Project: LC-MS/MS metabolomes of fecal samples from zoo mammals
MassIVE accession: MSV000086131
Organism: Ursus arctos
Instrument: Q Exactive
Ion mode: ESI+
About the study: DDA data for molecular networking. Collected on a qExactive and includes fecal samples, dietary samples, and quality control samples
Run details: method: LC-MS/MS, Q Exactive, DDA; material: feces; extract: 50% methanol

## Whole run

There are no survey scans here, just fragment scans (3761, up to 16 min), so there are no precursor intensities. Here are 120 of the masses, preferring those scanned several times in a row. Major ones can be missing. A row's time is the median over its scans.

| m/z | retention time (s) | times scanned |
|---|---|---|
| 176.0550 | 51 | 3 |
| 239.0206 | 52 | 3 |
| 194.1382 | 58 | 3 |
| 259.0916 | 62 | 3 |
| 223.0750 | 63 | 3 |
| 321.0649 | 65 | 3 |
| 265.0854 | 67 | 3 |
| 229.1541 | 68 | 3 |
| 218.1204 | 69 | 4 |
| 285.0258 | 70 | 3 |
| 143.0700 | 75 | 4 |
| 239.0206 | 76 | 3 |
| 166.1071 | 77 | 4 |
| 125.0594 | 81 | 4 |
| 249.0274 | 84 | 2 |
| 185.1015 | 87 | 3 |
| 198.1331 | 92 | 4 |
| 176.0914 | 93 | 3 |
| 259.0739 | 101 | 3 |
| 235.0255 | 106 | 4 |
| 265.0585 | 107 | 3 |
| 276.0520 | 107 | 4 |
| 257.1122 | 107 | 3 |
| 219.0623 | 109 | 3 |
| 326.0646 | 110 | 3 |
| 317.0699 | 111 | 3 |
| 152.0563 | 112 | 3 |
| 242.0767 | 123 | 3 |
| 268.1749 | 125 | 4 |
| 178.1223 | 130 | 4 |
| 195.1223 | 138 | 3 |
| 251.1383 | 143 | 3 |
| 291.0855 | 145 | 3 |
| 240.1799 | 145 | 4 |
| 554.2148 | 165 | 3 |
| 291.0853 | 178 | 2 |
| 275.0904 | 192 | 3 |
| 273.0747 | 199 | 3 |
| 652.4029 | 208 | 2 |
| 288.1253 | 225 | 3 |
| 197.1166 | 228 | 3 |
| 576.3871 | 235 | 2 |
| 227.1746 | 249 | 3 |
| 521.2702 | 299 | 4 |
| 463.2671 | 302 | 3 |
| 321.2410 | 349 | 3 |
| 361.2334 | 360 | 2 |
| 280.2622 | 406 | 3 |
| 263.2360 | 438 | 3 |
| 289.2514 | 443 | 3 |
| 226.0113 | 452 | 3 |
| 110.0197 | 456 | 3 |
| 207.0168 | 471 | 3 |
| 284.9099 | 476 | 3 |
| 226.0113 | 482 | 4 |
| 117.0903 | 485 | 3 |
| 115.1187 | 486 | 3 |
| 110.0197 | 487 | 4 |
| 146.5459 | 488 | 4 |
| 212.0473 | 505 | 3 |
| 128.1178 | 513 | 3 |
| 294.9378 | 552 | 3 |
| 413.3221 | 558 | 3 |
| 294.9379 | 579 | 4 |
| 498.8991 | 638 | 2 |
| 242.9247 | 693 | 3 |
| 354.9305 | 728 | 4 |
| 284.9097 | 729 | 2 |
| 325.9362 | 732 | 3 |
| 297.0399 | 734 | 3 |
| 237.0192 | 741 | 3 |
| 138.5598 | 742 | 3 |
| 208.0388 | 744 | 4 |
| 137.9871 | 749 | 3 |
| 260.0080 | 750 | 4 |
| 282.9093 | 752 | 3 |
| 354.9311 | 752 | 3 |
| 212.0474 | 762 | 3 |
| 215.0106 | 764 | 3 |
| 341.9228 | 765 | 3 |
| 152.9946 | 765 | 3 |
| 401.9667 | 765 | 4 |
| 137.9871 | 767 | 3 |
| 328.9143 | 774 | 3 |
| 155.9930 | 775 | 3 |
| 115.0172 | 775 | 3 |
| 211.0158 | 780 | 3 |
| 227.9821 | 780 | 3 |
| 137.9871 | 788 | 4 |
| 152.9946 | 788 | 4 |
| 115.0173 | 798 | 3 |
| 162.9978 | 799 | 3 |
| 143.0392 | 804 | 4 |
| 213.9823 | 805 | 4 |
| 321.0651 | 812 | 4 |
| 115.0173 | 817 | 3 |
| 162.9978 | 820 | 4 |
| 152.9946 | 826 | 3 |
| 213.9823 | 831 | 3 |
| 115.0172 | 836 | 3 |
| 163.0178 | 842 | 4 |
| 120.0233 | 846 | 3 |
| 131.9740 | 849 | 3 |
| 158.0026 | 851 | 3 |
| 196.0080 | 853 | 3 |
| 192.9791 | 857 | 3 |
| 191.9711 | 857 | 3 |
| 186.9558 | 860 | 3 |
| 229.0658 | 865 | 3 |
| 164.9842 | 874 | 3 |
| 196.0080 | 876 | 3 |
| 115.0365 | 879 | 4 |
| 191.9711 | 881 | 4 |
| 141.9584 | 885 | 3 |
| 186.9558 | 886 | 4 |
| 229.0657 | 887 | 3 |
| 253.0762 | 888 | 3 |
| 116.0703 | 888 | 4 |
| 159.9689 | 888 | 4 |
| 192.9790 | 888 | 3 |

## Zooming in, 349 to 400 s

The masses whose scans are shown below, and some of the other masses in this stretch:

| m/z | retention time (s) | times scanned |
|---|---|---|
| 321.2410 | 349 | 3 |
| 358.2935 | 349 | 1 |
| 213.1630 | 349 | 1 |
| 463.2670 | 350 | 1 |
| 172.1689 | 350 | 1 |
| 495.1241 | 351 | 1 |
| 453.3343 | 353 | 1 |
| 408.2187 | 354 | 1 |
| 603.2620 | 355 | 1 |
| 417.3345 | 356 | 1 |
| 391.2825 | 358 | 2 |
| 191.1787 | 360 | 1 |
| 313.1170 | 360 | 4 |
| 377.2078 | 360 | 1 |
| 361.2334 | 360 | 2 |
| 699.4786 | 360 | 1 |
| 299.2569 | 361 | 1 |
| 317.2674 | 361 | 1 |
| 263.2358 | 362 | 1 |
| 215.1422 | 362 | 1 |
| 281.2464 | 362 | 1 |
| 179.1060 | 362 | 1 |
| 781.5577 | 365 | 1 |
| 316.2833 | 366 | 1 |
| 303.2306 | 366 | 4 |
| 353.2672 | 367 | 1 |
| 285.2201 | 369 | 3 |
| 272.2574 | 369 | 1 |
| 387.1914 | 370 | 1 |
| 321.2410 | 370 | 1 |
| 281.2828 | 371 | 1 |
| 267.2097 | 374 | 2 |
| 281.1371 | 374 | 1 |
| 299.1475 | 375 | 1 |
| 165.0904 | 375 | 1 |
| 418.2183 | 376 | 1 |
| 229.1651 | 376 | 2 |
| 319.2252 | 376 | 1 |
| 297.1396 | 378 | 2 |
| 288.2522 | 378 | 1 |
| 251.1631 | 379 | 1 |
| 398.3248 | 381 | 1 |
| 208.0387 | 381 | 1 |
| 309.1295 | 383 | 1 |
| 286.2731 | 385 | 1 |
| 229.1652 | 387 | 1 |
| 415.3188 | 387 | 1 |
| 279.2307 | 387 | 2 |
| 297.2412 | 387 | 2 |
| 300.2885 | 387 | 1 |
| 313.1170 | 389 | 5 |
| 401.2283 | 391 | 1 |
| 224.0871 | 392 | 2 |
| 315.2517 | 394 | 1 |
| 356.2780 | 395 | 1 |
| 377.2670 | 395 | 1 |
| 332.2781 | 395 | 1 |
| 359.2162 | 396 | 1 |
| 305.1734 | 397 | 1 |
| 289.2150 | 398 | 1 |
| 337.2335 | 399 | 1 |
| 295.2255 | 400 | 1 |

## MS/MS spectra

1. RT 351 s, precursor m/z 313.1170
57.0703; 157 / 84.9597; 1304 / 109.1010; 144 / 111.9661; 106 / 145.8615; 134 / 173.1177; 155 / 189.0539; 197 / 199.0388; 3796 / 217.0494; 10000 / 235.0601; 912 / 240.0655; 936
Best formula C17H16N2O4 as [M+H]+; not identified further.
Peak assignments:
  240.0655 C14H10NO3+ loss of C3H7NO
  217.0494 C12H9O4+ loss of C5H8N2
  199.0388 C12H7O3+ loss of C5H10N2O

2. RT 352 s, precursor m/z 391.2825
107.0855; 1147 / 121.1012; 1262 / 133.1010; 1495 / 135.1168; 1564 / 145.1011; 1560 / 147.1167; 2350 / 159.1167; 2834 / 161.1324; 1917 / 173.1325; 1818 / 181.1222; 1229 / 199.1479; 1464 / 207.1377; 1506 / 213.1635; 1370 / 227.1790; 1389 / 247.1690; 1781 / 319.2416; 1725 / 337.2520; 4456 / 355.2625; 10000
Ion C24H39O4+, likely [M+H]+ of C24H38O4; structure open.
Peak assignments:
  355.2625 C24H35O2+ loss of 2 H2O
  337.2520 C24H33O+ loss of 3 H2O
  319.2416 C24H31+
  247.1690 C16H23O2+ loss of C8H16O2
  227.1790 C17H23+ loss of C7H16O4
  213.1635 C16H21+ loss of C8H18O4
  207.1377 C13H19O2+ loss of C11H20O2
  199.1479 C15H19+ loss of C9H20O4
  181.1222 C11H17O2+
  173.1325 C13H17+
  161.1324 C12H17+
  159.1167 C12H15+
  147.1167 C11H15+
  145.1011 C11H13+
  135.1168 C10H15+
  133.1010 C10H13+
  121.1012 C9H13+
  107.0855 C8H11+
Chance of each structure for C24H38O4 [M+H]+:
  CC(CCC(=O)O)C1CCC2C3CC(=O)C4CC(O)CCC4(C)C3CCC12C 9%
  3beta,7beta-Dihydroxychol-5-en-24-oic Acid, CC(CCC(=O)O)C1CCC2C3C(O)C=C4CC(O)CCC4(C)C3CCC12C 5%
  other 86%

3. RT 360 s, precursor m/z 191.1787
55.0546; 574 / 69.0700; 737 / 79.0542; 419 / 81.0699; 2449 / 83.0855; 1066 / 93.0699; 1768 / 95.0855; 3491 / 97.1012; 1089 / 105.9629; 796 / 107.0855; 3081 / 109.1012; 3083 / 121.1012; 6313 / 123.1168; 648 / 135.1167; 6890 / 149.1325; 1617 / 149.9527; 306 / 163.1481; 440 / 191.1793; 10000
The ion is C14H23+.
Peak assignments:
  191.1793 precursor
  163.1481 C12H19+ loss of C2H4
  149.1325 C11H17+ loss of C3H6
  135.1167 C10H15+ loss of C4H8
  123.1168 C9H15+ loss of C5H8
  121.1012 C9H13+ loss of C5H10
  109.1012 C8H13+ loss of C6H10
  107.0855 C8H11+ loss of C6H12
  97.1012 C7H13+ loss of C7H10
  95.0855 C7H11+ loss of C7H12
  93.0699 C7H9+ loss of C7H14
  83.0855 C6H11+ loss of C8H12
  81.0699 C6H9+ loss of C8H14
  79.0542 C6H7+ loss of C8H16
  69.0700 C5H9+ loss of C9H14
  55.0546 C4H7+ loss of C10H16

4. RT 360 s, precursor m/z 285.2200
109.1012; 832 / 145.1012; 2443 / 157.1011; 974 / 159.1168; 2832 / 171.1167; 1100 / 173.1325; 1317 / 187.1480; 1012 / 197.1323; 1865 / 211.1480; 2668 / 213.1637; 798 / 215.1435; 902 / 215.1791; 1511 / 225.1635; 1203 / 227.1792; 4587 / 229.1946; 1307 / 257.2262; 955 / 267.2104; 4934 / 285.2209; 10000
The ion is C20H29O+.
Peak assignments:
  285.2209 precursor
  267.2104 C20H27+ loss of H2O
  257.2262 C19H29+ loss of CO
  229.1946 C17H25+ loss of C3H4O
  227.1792 C17H23+ loss of C3H6O
  225.1635 C17H21+ loss of C3H8O
  215.1791 C16H23+ loss of C4H6O
  215.1435 C15H19O+ loss of C5H10
  213.1637 C16H21+ loss of C4H8O
  211.1480 C16H19+ loss of C4H10O
  197.1323 C15H17+ loss of C5H12O
  187.1480 C14H19+ loss of C6H10O
  173.1325 C13H17+ loss of C7H12O
  171.1167 C13H15+ loss of C7H14O
  159.1168 C12H15+ loss of C8H14O
  157.1011 C12H13+ loss of C8H16O
  145.1012 C11H13+ loss of C9H16O
  109.1012 C8H13+ loss of C12H16O

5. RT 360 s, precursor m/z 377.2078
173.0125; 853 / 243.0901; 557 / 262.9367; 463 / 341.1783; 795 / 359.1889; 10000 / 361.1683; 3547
Ion formula probably C20H34KO4+. This ion alone may not settle the call. Much of the strong signal is not assigned to this ion.

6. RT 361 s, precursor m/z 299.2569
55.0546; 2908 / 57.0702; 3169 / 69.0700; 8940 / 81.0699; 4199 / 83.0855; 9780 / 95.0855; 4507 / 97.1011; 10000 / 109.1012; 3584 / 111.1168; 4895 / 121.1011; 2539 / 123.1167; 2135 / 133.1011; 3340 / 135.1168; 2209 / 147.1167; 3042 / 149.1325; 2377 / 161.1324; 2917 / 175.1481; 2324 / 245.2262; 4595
The ion is C18H35O3+.
Peak assignments:
  245.2262 C18H29+ loss of 3 H2O
  161.1324 C12H17+
  149.1325 C11H17+
  147.1167 C11H15+
  135.1168 C10H15+
  133.1011 C10H13+
  123.1167 C9H15+ loss of C9H20O3
  121.1011 C9H13+
  111.1168 C8H15+ loss of C10H20O3
  109.1012 C8H13+ loss of C10H22O3
  97.1011 C7H13+
  95.0855 C7H11+
  83.0855 C6H11+
  81.0699 C6H9+
  69.0700 C5H9+
  57.0702 C4H9+
  55.0546 C4H7+

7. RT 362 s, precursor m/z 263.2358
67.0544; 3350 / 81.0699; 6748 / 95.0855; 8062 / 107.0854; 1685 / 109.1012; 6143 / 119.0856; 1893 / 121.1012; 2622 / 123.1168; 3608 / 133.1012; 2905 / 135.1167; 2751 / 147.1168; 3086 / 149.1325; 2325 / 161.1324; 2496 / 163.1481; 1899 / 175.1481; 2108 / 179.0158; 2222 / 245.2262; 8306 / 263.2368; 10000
The ion is C18H31O+. Likely class: Fatty Acyls.
Peak assignments:
  263.2368 precursor
  245.2262 C18H29+ loss of H2O
  175.1481 C13H19+ loss of C5H12O
  163.1481 C12H19+ loss of C6H12O
  161.1324 C12H17+ loss of C6H14O
  149.1325 C11H17+ loss of C7H14O
  147.1168 C11H15+ loss of C7H16O
  135.1167 C10H15+ loss of C8H16O
  133.1012 C10H13+ loss of C8H18O
  123.1168 C9H15+ loss of C9H16O
  121.1012 C9H13+ loss of C9H18O
  119.0856 C9H11+ loss of C9H20O
  109.1012 C8H13+ loss of C10H18O
  107.0854 C8H11+ loss of C10H20O
  95.0855 C7H11+ loss of C11H20O
  81.0699 C6H9+ loss of C12H22O
  67.0544 C5H7+ loss of C13H24O

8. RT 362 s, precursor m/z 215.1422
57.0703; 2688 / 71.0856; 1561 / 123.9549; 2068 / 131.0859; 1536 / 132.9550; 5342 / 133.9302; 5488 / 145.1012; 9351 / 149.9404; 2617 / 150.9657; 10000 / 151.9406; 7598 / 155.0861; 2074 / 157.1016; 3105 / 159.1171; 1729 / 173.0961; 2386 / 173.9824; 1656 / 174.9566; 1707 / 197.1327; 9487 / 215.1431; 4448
The ion is C15H19O+.
Peak assignments:
  215.1431 precursor
  197.1327 C15H17+ loss of H2O
  173.0961 C12H13O+ loss of C3H6
  159.1171 C12H15+ loss of C3H4O
  157.1016 C12H13+ loss of C3H6O
  155.0861 C12H11+ loss of C3H8O
  145.1012 C11H13+ loss of C4H6O
  131.0859 C10H11+ loss of C5H8O
  71.0856 C5H11+ loss of C10H8O
  57.0703 C4H9+ loss of C11H10O
Chance of each structure for C15H20O2 [M+H-H2O]+:
  alpha-Cyclocostunolide, C=C1C(=O)OC2C1CCC1(C)CCC=C(C)C21 14%
  C=C1CCCC2C(=C)C(=O)OC23C(C)CCC13 5%
  other 81%

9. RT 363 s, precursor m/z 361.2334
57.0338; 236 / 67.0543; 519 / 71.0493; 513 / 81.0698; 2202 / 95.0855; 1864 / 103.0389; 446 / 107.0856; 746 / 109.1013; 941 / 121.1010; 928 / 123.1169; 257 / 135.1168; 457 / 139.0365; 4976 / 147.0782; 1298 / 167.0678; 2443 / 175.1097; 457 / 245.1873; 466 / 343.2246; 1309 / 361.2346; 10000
Ion C20H34NaO4+, likely [M+Na]+ of C20H34O4; structure open.
Peak assignments:
  361.2346 precursor
  343.2246 C20H32NaO3+ loss of H2O
  245.1873 C15H26NaO+ loss of C5H8O3
  175.1097 C10H16NaO+ loss of C10H18O3
  167.0678 C7H12NaO3+ loss of C13H22O
  147.0782 C8H12NaO+
  139.0365 C5H8NaO3+
  135.1168 C10H15+
  123.1169 C9H15+
  121.1010 C9H13+
  109.1013 C8H13+
  107.0856 C8H11+
  103.0389 C4H7O3+
  95.0855 C7H11+
  81.0698 C6H9+
  71.0493 C4H7O+
  67.0543 C5H7+
  57.0338 C3H5O+

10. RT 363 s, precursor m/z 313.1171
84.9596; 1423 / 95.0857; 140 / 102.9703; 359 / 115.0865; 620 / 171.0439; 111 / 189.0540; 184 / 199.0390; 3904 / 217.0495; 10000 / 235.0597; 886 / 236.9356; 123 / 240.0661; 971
Formula C17H16N2O4 ([M+H]+), rings plus double bonds: 11. No structure assigned.
Peak assignments:
  240.0661 C14H10NO3+ loss of C3H7NO
  217.0495 C12H9O4+ loss of C5H8N2
  199.0390 C12H7O3+ loss of C5H10N2O
  115.0865 C5H11N2O+ loss of C12H6O3

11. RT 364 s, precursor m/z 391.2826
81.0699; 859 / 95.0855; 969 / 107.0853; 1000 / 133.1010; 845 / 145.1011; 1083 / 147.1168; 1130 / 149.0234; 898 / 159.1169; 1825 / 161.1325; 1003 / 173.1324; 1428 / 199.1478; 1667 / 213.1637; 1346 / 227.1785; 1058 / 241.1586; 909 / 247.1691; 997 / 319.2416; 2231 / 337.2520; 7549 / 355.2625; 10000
Ion C24H39O4+, likely [M+H]+ of C24H38O4; structure open.
Peak assignments:
  355.2625 C24H35O2+ loss of 2 H2O
  337.2520 C24H33O+ loss of 3 H2O
  319.2416 C24H31+
  247.1691 C16H23O2+ loss of C8H16O2
  227.1785 C17H23+ loss of C7H16O4
  213.1637 C16H21+ loss of C8H18O4
  199.1478 C15H19+ loss of C9H20O4
  173.1324 C13H17+
  161.1325 C12H17+
  159.1169 C12H15+
  149.0234 C8H5O3+
  147.1168 C11H15+
  145.1011 C11H13+
  133.1010 C10H13+
  107.0853 C8H11+
  95.0855 C7H11+
  81.0699 C6H9+
Chance of each structure for C24H38O4 [M+H]+:
  3beta,6beta-Dihydroxychol-4-en-24-oic Acid, CC(CCC(=O)O)C1CCC2C3CC(O)C4=CC(O)CCC4(C)C3CCC12C 6%
  3beta,7beta-Dihydroxychol-5-en-24-oic Acid, CC(CCC(=O)O)C1CCC2C3C(O)C=C4CC(O)CCC4(C)C3CCC12C 6%
  other 88%

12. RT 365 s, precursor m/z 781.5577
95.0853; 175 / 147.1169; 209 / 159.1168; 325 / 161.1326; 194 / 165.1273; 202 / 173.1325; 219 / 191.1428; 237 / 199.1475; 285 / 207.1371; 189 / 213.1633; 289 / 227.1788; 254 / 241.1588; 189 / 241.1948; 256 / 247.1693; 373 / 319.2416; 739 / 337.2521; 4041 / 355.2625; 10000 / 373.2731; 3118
The ion is C48H77O8+. Likely class: Steroids and steroid derivatives.
Peak assignments:
  373.2731 C24H37O3+
  355.2625 C24H35O2+
  337.2521 C24H33O+
  319.2416 C24H31+

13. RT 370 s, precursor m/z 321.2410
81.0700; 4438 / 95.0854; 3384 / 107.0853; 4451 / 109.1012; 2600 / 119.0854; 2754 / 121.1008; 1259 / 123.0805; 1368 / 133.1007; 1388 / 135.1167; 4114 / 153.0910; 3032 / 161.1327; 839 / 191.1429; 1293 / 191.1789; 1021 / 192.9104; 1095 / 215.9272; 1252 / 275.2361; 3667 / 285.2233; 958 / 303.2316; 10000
Ion C20H33O3+, likely [M+H]+ of C20H32O3; structure open.
Peak assignments:
  303.2316 C20H31O2+ loss of H2O
  275.2361 C19H31O+ loss of CH2O2
  191.1789 C14H23+ loss of C6H10O3
  191.1429 C13H19O+ loss of C7H14O2
  161.1327 C12H17+ loss of C8H16O3
  153.0910 C9H13O2+ loss of C11H20O
  135.1167 C10H15+ loss of C10H18O3
  133.1007 C10H13+ loss of C10H20O3
  123.0805 C8H11O+ loss of C12H22O2
  121.1008 C9H13+
  119.0854 C9H11+
  109.1012 C8H13+
  107.0853 C8H11+
  95.0854 C7H11+
  81.0700 C6H9+
Chance of each structure for C20H32O3 [M+H]+:
  12,15-Epoxy-13,14-dimethyloctadeca-12,14,16-trienoic acid, CC=Cc1oc(CCCCCCCCCCC(=O)O)c(C)c1C 44%
  6-Oxocativic acid, CC1=CC(=O)C2C(C)(C)CCCC2(C)C1CCC(C)CC(=O)O 6%
  other 50%

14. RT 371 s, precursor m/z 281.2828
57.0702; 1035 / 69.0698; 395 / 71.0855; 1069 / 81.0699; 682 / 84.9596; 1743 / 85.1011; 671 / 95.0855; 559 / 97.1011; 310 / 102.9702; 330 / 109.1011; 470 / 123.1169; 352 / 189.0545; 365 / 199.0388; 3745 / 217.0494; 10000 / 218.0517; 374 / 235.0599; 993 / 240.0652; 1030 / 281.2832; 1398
Ion formula probably C19H37O+. This spectrum alone may not be enough to confirm it. Much of the strong signal is not assigned to this ion.

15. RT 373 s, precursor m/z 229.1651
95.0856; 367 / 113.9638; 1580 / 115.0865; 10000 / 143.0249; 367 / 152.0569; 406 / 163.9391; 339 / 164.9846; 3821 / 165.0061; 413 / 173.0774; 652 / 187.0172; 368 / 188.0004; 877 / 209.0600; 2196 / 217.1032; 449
The ion is C10H21N4O2+.
Peak assignments:
  115.0865 C5H11N2O+ loss of C5H10N2O

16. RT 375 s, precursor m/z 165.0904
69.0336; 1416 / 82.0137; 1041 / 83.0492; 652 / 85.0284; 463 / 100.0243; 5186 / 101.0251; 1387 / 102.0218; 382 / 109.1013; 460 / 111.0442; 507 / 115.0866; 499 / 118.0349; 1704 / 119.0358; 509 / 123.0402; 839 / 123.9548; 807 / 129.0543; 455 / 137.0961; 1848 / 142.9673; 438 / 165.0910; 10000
Ion formula probably C10H13O2+.

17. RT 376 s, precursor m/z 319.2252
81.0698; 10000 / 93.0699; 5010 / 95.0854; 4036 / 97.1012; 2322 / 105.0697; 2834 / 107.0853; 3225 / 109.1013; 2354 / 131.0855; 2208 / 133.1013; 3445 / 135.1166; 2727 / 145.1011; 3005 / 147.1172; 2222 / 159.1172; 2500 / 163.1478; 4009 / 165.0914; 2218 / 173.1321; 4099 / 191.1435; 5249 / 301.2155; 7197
The ion is C20H31O3+.
Peak assignments:
  301.2155 C20H29O2+ loss of H2O
  191.1435 C13H19O+ loss of C7H12O2
  173.1321 C13H17+ loss of C7H14O3
  165.0914 C10H13O2+ loss of C10H18O
  163.1478 C12H19+ loss of C8H12O3
  159.1172 C12H15+ loss of C8H16O3
  147.1172 C11H15+ loss of C9H16O3
  145.1011 C11H13+ loss of C9H18O3
  135.1166 C10H15+ loss of C10H16O3
  133.1013 C10H13+ loss of C10H18O3
  131.0855 C10H11+ loss of C10H20O3
  109.1013 C8H13+
  107.0853 C8H11+
  105.0697 C8H9+
  97.1012 C7H13+
  95.0854 C7H11+
  93.0699 C7H9+
  81.0698 C6H9+

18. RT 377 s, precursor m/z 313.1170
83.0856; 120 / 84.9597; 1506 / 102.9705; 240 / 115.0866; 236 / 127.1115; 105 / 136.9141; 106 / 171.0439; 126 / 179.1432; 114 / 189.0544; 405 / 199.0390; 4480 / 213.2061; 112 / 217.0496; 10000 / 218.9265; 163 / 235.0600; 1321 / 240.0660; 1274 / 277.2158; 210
Ion C17H17N2O4+; neutral C17H16N2O4, RDBE 11; structure open.
Peak assignments:
  240.0660 C14H10NO3+ loss of C3H7NO
  217.0496 C12H9O4+ loss of C5H8N2
  199.0390 C12H7O3+ loss of C5H10N2O
  189.0544 C11H9O3+ loss of C6H8N2O

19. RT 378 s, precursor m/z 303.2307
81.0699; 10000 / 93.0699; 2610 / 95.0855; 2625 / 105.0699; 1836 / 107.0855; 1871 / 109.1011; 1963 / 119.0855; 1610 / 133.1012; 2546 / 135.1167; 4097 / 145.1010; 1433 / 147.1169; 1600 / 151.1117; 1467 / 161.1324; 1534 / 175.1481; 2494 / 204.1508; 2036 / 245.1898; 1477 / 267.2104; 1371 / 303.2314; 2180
Appears at about the same time as scan 13, and the two masses fit one molecule, C20H32O3, as [M+H]+ there and [M+H-H2O]+ here. So this ion is probably C20H31O2+.
Peak assignments:
  303.2314 precursor
  267.2104 C20H27+ loss of 2 H2O
  245.1898 C17H25O+ loss of C3H6O
  204.1508 C14H20O+•
  175.1481 C13H19+ loss of C7H12O2
  161.1324 C12H17+ loss of C8H14O2
  151.1117 C10H15O+ loss of C10H16O
  147.1169 C11H15+ loss of C9H16O2
  145.1010 C11H13+ loss of C9H18O2
  135.1167 C10H15+ loss of C10H16O2
  133.1012 C10H13+ loss of C10H18O2
  119.0855 C9H11+ loss of C11H20O2
  109.1011 C8H13+ loss of C12H18O2
  107.0855 C8H11+ loss of C12H20O2
  105.0699 C8H9+ loss of C12H22O2
  95.0855 C7H11+
  93.0699 C7H9+
  81.0699 C6H9+

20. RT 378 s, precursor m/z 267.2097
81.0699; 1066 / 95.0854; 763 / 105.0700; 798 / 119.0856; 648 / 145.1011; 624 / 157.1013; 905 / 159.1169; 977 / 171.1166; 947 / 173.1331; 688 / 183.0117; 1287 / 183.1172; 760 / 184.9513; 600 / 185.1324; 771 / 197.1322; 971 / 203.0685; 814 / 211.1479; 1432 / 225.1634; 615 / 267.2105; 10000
The ion is C20H27+.
Peak assignments:
  267.2105 precursor
  225.1634 C17H21+ loss of C3H6
  211.1479 C16H19+ loss of C4H8
  197.1322 C15H17+ loss of C5H10
  185.1324 C14H17+ loss of C6H10
  183.1172 C14H15+ loss of C6H12
  173.1331 C13H17+ loss of C7H10
  171.1166 C13H15+ loss of C7H12
  159.1169 C12H15+ loss of C8H12
  157.1013 C12H13+ loss of C8H14
  145.1011 C11H13+ loss of C9H14
  119.0856 C9H11+ loss of C11H16
  105.0700 C8H9+ loss of C12H18
  95.0854 C7H11+ loss of C13H16
  81.0699 C6H9+ loss of C14H18

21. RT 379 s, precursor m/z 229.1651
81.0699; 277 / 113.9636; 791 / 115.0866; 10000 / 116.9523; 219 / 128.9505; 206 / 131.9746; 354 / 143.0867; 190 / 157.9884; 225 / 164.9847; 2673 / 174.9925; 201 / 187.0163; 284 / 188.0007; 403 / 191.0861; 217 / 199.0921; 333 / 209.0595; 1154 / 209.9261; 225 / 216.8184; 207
The ion is C10H21N4O2+.
Peak assignments:
  115.0866 C5H11N2O+ loss of C5H10N2O

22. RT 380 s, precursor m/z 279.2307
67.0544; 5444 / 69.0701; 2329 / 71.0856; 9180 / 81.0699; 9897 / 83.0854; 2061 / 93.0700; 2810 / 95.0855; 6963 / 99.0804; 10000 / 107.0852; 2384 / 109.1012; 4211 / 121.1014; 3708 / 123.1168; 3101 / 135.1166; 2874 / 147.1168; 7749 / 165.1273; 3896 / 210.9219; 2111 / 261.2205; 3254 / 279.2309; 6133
The ion is C18H31O2+.
Peak assignments:
  279.2309 precursor
  261.2205 C18H29O+ loss of H2O
  165.1273 C11H17O+ loss of C7H14O
  147.1168 C11H15+ loss of C7H16O2
  135.1166 C10H15+ loss of C8H16O2
  123.1168 C9H15+ loss of C9H16O2
  121.1014 C9H13+ loss of C9H18O2
  109.1012 C8H13+ loss of C10H18O2
  107.0852 C8H11+ loss of C10H20O2
  99.0804 C6H11O+ loss of C12H20O
  95.0855 C7H11+ loss of C11H20O2
  93.0700 C7H9+ loss of C11H22O2
  83.0854 C6H11+ loss of C12H20O2
  81.0699 C6H9+ loss of C12H22O2
  71.0856 C5H11+
  69.0701 C5H9+
  67.0544 C5H7+

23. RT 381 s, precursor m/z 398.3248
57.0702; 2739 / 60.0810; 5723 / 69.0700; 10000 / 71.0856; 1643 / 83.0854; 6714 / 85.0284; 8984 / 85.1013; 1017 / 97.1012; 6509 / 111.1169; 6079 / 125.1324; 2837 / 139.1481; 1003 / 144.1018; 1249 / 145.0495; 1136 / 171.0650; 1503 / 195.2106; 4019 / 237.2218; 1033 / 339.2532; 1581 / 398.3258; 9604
Lipid: CAR 16:1 (C23H43NO4, [M+H]+).
Peak assignments:
  398.3258 precursor
  339.2532 C20H35O4+ loss of C3H9N
  237.2218 C16H29O+ loss of C7H15NO3
  195.2106 C14H27+
  171.0650 C8H11O4+
  145.0495 C6H9O4+
  144.1018 C7H14NO2+
  139.1481 C10H19+
  125.1324 C9H17+
  111.1169 C8H15+
  97.1012 C7H13+
  85.1013 C6H13+
  85.0284 C4H5O2+
  83.0854 C6H11+
  71.0856 C5H11+
  69.0700 C5H9+
  60.0810 C3H10N+
  57.0702 C4H9+

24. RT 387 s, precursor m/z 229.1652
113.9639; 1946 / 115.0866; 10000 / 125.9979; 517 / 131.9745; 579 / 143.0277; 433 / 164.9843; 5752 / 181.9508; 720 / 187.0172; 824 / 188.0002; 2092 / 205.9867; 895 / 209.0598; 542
The ion is C10H21N4O2+.
Peak assignments:
  115.0866 C5H11N2O+ loss of C5H10N2O

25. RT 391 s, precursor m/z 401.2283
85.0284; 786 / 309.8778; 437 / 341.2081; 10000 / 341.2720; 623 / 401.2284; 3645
The ion is C22H34NaO5+.
Peak assignments:
  401.2284 precursor
  341.2081 C20H30NaO3+ loss of C2H4O2
  85.0284 C4H5O2+
Chance of each structure for C22H34O5 [M+Na]+:
  vitexilactone, CC(=O)OC1CC(C)C(O)(CCC2=CC(=O)OC2)C2(C)CCCC(C)(C)C12 49%
  CC(=O)OC1CC(C)C(O)(CCC2C=COC2=O)C2(C)CCCC(C)(C)C12 8%
  other 43%

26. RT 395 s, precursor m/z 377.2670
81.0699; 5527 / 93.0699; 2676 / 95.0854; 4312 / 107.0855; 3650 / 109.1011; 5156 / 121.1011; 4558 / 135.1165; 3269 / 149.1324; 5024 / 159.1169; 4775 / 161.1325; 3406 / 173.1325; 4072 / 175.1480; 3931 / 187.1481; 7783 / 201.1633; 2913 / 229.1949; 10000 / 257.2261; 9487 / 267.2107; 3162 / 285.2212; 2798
The ion is C23H37O4+.
Peak assignments:
  285.2212 C20H29O+ loss of C3H8O3
  267.2107 C20H27+
  257.2261 C19H29+ loss of C4H8O4
  229.1949 C17H25+ loss of C6H12O4
  201.1633 C15H21+ loss of C8H16O4
  187.1481 C14H19+ loss of C9H18O4
  175.1480 C13H19+
  173.1325 C13H17+
  161.1325 C12H17+
  159.1169 C12H15+
  149.1324 C11H17+
  135.1165 C10H15+
  121.1011 C9H13+
  109.1011 C8H13+
  107.0855 C8H11+
  95.0854 C7H11+
  93.0699 C7H9+
  81.0699 C6H9+

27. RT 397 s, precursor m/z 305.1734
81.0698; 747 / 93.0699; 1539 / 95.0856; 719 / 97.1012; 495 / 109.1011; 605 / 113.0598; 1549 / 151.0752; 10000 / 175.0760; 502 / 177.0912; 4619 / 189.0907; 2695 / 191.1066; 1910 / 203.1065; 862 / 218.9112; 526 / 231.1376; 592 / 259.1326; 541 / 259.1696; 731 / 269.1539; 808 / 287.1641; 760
The ion is C18H25O4+. Likely class: Benzopyrans.
Peak assignments:
  287.1641 C18H23O3+ loss of H2O
  269.1539 C18H21O2+ loss of 2 H2O
  259.1696 C17H23O2+ loss of CH2O2
  259.1326 C16H19O3+ loss of C2H6O
  231.1376 C15H19O2+ loss of C3H6O2
  203.1065 C13H15O2+ loss of C5H10O2
  191.1066 C12H15O2+ loss of C6H10O2
  189.0907 C12H13O2+ loss of C6H12O2
  177.0912 C11H13O2+ loss of C7H12O2
  175.0760 C11H11O2+ loss of C7H14O2
  151.0752 C9H11O2+ loss of C9H14O2
  113.0598 C6H9O2+ loss of C12H16O2
  109.1011 C8H13+ loss of C10H12O4
  97.1012 C7H13+
  95.0856 C7H11+
  93.0699 C7H9+
  81.0698 C6H9+

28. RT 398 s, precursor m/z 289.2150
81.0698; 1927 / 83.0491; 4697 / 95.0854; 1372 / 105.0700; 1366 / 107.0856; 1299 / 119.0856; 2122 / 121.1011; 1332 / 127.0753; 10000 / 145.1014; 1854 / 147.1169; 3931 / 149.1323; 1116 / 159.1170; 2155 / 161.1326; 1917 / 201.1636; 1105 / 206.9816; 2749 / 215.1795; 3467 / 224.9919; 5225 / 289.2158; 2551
The ion is C19H29O2+.
Peak assignments:
  289.2158 precursor
  215.1795 C16H23+ loss of C3H6O2
  201.1636 C15H21+ loss of C4H8O2
  161.1326 C12H17+ loss of C7H12O2
  159.1170 C12H15+ loss of C7H14O2
  149.1323 C11H17+ loss of C8H12O2
  147.1169 C11H15+ loss of C8H14O2
  145.1014 C11H13+ loss of C8H16O2
  127.0753 C7H11O2+ loss of C12H18
  121.1011 C9H13+ loss of C10H16O2
  119.0856 C9H11+ loss of C10H18O2
  107.0856 C8H11+ loss of C11H18O2
  105.0700 C8H9+ loss of C11H20O2
  95.0854 C7H11+ loss of C12H18O2
  83.0491 C5H7O+
  81.0698 C6H9+
Chance of each structure for C19H28O2 [M+H]+:
  CC12CCCC1=C1CCC3CCC(O)=C(O)C3(C)C1CC2 25%
  CC12CCC3C(CCC4CC=CCC43C)C1CCC(=O)O2 (in silico) 3%
  other 72%

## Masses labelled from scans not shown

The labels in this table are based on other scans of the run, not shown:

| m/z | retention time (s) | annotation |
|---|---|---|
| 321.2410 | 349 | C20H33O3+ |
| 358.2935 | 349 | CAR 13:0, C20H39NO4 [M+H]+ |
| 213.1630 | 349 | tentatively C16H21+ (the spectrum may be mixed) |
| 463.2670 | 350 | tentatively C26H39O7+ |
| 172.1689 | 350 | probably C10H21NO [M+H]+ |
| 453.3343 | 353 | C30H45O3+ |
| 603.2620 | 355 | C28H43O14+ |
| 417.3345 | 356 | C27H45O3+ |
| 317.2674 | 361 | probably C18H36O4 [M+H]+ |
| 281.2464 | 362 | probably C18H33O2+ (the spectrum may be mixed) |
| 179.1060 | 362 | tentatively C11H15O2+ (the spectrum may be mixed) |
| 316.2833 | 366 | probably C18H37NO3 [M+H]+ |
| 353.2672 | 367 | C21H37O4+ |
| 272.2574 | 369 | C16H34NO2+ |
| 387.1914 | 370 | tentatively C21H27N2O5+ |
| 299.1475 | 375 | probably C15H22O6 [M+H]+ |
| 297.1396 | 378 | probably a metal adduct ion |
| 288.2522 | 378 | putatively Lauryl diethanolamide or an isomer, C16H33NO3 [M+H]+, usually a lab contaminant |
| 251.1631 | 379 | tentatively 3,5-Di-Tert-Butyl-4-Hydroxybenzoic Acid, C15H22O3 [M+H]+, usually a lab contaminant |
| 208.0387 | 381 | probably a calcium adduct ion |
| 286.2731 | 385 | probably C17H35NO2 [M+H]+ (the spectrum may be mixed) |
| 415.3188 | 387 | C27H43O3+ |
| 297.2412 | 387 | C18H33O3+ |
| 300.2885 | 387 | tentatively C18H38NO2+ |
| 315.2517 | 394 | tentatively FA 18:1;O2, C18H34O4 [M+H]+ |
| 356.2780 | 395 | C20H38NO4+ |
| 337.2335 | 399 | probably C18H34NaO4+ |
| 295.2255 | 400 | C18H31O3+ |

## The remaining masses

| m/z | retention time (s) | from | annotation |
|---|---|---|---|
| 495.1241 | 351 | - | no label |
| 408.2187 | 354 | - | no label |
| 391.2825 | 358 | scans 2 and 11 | probably C24H38O4 [M+H]+ |
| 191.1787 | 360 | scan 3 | C14H23+ |
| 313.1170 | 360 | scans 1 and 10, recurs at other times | probably C17H16N2O4 [M+H]+ (perhaps background, or a peak's tail) |
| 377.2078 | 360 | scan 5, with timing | probably [M+K]+ of the molecule that gives 361.2334 (C20H34O4) |
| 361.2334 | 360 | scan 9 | probably C20H34O4 [M+Na]+ |
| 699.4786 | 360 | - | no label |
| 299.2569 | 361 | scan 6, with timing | probably [M+H-H2O]+ of the molecule that gives 317.2674 (C18H36O4) |
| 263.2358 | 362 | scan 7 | C18H31O+ |
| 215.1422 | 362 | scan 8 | C15H19O+ |
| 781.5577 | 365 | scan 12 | C48H77O8+ |
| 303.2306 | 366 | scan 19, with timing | probably [M+H-H2O]+ of the molecule that gives 321.2410 (C20H32O3) |
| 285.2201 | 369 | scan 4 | C20H29O+ |
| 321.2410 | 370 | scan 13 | probably C20H32O3 [M+H]+ |
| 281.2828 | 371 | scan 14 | tentatively C19H37O+ (the spectrum may be mixed) |
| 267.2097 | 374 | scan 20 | C20H27+ |
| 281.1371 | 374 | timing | probably [M+H-H2O]+ of the molecule that gives 299.1475 (C15H22O6) |
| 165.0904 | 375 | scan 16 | tentatively C10H13O2+ |
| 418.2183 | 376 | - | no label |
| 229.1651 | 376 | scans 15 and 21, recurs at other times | C10H21N4O2+ (perhaps background, or a peak's tail) |
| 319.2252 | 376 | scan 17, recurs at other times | C20H31O3+ (perhaps background, or a peak's tail) |
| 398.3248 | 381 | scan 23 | CAR 16:1, C23H43NO4 [M+H]+ |
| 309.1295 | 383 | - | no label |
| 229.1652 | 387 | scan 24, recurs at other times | C10H21N4O2+ (perhaps background, or a peak's tail) |
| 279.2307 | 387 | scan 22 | C18H31O2+ |
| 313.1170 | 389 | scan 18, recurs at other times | C17H17N2O4+ (perhaps background, or a peak's tail) |
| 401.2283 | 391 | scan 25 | C22H34NaO5+ |
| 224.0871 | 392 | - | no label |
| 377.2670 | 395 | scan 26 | C23H37O4+ |
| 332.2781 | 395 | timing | probably [M+NH4]+ of the molecule that gives 315.2517 (tentatively FA 18:1;O2) |
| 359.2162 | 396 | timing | probably [M+2Na-H]+ of the molecule that gives 315.2517 (tentatively FA 18:1;O2) |
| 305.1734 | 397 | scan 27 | C18H25O4+ |
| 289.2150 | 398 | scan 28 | C19H29O2+ |

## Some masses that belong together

- At 360 s, 2 masses probably come from one molecule, C20H34O4: 361.2334 [M+Na]+ and 377.2078 [M+K]+.
- At 361 s, 2 masses probably come from one molecule, C18H36O4: 317.2674 [M+H]+ and 299.2569 [M+H-H2O]+.
- At 370 s, 2 masses probably come from one molecule, C20H32O3: 321.2410 [M+H]+ and 303.2306 [M+H-H2O]+.
- At 375 s, 2 masses probably come from one molecule, C15H22O6: 299.1475 [M+H]+ and 281.1371 [M+H-H2O]+.
- At 394 s, 3 masses probably come from one molecule, tentatively FA 18:1;O2 (C18H34O4): 315.2517 [M+H]+, 332.2781 [M+NH4]+ and 359.2162 [M+2Na-H]+.